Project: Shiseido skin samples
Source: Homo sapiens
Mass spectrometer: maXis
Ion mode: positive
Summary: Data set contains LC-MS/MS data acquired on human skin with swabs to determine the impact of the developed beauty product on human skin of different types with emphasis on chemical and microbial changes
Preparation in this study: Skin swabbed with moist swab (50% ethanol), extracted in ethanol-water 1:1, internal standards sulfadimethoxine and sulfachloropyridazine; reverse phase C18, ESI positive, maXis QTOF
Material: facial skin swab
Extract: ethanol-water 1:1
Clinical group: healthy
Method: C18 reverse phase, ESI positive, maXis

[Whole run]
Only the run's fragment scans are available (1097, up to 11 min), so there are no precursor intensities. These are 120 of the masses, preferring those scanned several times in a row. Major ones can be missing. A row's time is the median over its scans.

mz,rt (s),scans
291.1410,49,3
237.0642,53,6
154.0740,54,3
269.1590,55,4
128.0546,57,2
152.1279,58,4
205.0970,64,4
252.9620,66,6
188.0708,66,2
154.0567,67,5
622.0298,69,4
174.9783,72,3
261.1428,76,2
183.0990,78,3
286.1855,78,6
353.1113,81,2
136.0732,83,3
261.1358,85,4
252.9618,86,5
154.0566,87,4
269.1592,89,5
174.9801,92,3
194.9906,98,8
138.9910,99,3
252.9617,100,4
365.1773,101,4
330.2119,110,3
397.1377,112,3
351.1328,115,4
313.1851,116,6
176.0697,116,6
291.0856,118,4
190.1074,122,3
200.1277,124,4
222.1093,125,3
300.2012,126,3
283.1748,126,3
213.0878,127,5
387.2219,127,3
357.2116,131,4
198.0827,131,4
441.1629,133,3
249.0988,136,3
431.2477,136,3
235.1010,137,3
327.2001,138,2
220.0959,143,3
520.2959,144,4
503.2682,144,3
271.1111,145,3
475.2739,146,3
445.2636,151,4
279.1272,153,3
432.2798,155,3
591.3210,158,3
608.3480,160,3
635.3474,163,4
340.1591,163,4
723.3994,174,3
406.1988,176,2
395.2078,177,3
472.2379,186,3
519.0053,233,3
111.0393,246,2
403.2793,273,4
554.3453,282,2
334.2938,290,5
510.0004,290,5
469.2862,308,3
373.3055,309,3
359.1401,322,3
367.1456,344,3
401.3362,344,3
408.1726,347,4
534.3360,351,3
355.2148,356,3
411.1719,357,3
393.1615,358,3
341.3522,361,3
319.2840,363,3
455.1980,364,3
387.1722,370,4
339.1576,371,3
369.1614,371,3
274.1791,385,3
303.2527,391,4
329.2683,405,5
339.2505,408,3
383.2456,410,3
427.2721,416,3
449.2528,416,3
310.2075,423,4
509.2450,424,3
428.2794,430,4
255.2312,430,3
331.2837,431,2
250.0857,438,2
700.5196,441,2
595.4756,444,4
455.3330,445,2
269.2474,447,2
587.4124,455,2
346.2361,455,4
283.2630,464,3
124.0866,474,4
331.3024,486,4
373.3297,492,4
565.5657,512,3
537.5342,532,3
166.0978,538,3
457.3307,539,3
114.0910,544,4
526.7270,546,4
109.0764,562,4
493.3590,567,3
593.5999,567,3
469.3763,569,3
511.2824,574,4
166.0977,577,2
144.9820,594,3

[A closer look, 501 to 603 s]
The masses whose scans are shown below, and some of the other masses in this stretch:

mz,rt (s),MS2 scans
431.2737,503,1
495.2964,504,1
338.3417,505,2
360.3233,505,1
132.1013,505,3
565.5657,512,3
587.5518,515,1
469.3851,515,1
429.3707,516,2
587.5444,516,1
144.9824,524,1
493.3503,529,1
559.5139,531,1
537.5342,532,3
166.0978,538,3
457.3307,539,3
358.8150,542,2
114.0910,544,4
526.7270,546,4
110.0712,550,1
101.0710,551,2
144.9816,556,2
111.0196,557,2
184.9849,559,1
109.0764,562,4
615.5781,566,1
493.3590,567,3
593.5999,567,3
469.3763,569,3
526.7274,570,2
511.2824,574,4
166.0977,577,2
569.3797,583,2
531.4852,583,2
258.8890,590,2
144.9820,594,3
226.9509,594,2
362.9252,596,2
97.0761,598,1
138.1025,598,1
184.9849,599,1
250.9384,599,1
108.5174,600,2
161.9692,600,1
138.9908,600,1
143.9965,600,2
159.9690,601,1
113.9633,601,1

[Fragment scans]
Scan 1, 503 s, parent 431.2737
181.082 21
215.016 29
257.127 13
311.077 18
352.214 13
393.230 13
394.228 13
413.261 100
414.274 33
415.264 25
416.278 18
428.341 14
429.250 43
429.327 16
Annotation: Ion formula probably C24H40NaO5+. A better scan would help confirm this.

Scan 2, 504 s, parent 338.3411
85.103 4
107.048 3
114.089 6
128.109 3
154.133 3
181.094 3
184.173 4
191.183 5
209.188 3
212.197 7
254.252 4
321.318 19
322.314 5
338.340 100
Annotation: A weak lead: FA 22:1 amide, C22H43NO, [M+H]+.

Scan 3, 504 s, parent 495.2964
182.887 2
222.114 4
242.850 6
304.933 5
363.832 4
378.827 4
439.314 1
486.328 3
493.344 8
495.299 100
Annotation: The ion is C29H45NaO3P+. This ion alone may not settle the call.

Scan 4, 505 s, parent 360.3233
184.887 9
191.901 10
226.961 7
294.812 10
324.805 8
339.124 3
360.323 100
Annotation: Elutes with scan 2, and together they fit one molecule, C22H43NO, as [M+H]+ there and [M+Na]+ here. That would make the ion C22H43NNaO+.

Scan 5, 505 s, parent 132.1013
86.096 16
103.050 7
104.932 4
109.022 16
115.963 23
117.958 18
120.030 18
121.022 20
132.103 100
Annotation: Ion formula probably C6H14NO2+.

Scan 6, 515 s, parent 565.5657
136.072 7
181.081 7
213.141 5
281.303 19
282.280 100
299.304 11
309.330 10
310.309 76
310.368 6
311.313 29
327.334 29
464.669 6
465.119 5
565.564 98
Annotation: Likely N-[2-(hexadecanoylamino)ethyl]octadecanamide, CCCCCCCCCCCCCCCCCC(=O)NCCNC(=O)CCCCCCCCCCCCCCC or a close isomer (C36H72N2O2, [M+H]+). Class: Fatty Acyls.
Fragment ions:
- 565.564 C36H73N2O2+ (precursor)
- 327.334 C20H43N2O+
- 310.309 C20H40NO+
- 309.330 C20H41N2+
- 299.304 C18H39N2O+
- 282.280 C18H36NO+

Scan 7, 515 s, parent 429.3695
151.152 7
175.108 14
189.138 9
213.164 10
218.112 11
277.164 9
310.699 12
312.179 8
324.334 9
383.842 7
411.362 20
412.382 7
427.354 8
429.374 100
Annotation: Ion formula probably C29H49O2+. A better scan would help confirm this.

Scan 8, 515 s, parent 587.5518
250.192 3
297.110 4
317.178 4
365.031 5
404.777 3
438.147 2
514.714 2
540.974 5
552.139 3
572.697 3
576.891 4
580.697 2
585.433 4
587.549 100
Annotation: Appears at about the same time as scan 6, and the two masses fit one molecule, C36H72N2O2, as [M+H]+ there and [M+Na]+ here. That would make the ion C36H72N2NaO2+.

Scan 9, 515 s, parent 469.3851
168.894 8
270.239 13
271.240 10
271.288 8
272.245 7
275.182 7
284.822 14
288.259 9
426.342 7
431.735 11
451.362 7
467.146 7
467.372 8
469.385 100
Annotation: Ion formula probably C26H54NaO5+. This ion alone may not settle the call.

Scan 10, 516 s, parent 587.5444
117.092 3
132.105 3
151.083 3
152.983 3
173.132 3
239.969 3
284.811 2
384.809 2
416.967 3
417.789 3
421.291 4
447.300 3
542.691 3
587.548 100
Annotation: Comes out with scan 6, and together they fit one molecule, C36H72N2O2, as [M+H]+ there and [M+Na]+ here. So this ion is probably C36H72N2NaO2+.

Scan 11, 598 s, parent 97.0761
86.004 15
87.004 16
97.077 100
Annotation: Ion formula probably C5H9N2+. May be an in-source fragment.

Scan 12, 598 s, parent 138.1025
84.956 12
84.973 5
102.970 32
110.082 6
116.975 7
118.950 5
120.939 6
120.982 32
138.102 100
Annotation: Likely formula C7H11N3 ([M+H]+, ion C7H12N3+).

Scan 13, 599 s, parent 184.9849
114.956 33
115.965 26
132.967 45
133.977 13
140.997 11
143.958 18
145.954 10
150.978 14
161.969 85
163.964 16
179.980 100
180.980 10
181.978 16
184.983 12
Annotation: Likely inorganic or metal-containing ion.

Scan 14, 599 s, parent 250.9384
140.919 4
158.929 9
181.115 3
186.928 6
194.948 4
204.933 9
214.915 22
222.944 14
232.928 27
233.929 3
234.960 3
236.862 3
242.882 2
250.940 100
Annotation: Ion formula probably C4H5NaO7PS+. A better scan would help confirm this.
Fragment ions:
- 250.940 C4H5NaO7PS+ (precursor)
- 232.928 C4H3NaO6PS+ loss of H2O
- 222.944 C3H5NaO6PS+ loss of CO
- 204.933 C3H3NaO5PS+ loss of CH2O2
- 194.948 C2H5NaO5PS+ loss of C2O2

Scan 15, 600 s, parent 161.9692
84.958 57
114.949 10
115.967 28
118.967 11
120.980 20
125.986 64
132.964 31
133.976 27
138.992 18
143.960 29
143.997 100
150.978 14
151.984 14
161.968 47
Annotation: Likely inorganic or metal-containing ion.

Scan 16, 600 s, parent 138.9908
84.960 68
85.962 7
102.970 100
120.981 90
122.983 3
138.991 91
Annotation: Reads as calcium adduct ion (CaCH7O5+).

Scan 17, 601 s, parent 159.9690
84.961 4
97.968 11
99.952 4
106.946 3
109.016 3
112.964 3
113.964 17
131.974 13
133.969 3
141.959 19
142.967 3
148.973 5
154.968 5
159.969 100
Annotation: Likely inorganic or metal-containing ion. A better scan would help confirm this.

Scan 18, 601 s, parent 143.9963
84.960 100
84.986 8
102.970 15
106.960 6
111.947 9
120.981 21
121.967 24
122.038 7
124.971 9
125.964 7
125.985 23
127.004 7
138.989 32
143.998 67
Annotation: Likely inorganic or metal-containing ion.

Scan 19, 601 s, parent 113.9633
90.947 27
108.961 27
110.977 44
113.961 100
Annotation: Likely inorganic or metal-containing ion. A better scan would help confirm this.

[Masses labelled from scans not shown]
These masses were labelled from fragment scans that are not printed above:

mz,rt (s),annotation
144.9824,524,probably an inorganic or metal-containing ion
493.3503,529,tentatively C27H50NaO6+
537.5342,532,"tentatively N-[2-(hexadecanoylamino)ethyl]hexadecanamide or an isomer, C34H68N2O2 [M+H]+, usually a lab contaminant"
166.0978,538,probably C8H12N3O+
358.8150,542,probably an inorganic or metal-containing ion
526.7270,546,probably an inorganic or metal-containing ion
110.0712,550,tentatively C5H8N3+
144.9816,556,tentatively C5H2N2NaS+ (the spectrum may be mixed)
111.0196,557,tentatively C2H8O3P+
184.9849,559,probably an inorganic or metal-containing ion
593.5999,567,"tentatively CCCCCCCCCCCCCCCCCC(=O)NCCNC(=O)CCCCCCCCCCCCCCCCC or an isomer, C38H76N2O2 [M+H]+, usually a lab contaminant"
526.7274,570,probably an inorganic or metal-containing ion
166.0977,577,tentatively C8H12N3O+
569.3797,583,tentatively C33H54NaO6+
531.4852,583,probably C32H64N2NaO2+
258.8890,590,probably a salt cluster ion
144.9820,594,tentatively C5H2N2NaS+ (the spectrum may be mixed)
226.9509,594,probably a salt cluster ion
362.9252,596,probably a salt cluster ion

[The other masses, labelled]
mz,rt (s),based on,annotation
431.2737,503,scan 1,tentatively C24H40NaO5+
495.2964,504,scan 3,probably C29H45NaO3P+
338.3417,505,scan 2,"tentatively FA 22:1 amide, C22H43NO [M+H]+, usually a lab contaminant"
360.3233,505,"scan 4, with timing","probably [M+Na]+ of the molecule that gives 338.3417 (tentatively FA 22:1 amide), usually a lab contaminant"
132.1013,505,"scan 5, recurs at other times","tentatively C6H14NO2+ (perhaps background, or a peak's tail)"
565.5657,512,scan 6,"likely N-[2-(hexadecanoylamino)ethyl]octadecanamide or an isomer, C36H72N2O2 [M+H]+, usually a lab contaminant"
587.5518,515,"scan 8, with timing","probably [M+Na]+ of the molecule that gives 565.5657 (likely N-[2-(hexadecanoylamino)ethyl]octadecanamide or an isomer), usually a lab contaminant"
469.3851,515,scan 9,tentatively C26H54NaO5+
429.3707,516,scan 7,tentatively C29H49O2+
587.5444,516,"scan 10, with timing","probably [M+Na]+ of the molecule that gives 565.5657 (likely N-[2-(hexadecanoylamino)ethyl]octadecanamide or an isomer), usually a lab contaminant"
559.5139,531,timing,"probably [M+Na]+ of the molecule that gives 537.5342 (tentatively N-[2-(hexadecanoylamino)ethyl]hexadecanamide or an isomer), usually a lab contaminant"
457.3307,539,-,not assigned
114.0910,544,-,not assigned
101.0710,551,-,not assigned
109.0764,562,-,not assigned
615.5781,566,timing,"probably [M+Na]+ of the molecule that gives 593.5999 (C38H76N2O2), usually a lab contaminant"
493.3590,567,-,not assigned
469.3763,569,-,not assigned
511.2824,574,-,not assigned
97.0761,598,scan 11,tentatively C5H9N2+
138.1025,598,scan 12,probably C7H11N3 [M+H]+
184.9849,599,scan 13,probably an inorganic or metal-containing ion
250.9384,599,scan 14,tentatively C4H5NaO7PS+
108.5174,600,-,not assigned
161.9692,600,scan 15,probably an inorganic or metal-containing ion
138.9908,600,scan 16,probably a calcium adduct ion
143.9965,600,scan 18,probably an inorganic or metal-containing ion
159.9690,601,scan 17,probably an inorganic or metal-containing ion
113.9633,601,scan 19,probably an inorganic or metal-containing ion

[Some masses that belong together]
- At 505 s, 2 masses probably come from one molecule, tentatively FA 22:1 amide (C22H43NO), usually a lab contaminant: 338.3417 [M+H]+ and 360.3233 [M+Na]+.
- At 512 s, 3 masses probably come from one molecule, likely N-[2-(hexadecanoylamino)ethyl]octadecanamide or an isomer (C36H72N2O2), usually a lab contaminant: 565.5657 [M+H]+, 587.5444 [M+Na]+ and 587.5518 [M+Na]+.
- At 532 s, 2 masses probably come from one molecule, tentatively N-[2-(hexadecanoylamino)ethyl]hexadecanamide or an isomer (C34H68N2O2), usually a lab contaminant: 537.5342 [M+H]+ and 559.5139 [M+Na]+.
- At 567 s, 2 masses probably come from one molecule, tentatively CCCCCCCCCCCCCCCCCC(=O)NCCNC(=O)CCCCCCCCCCCCCCCCC or an isomer (C38H76N2O2), usually a lab contaminant: 593.5999 [M+H]+ and 615.5781 [M+Na]+.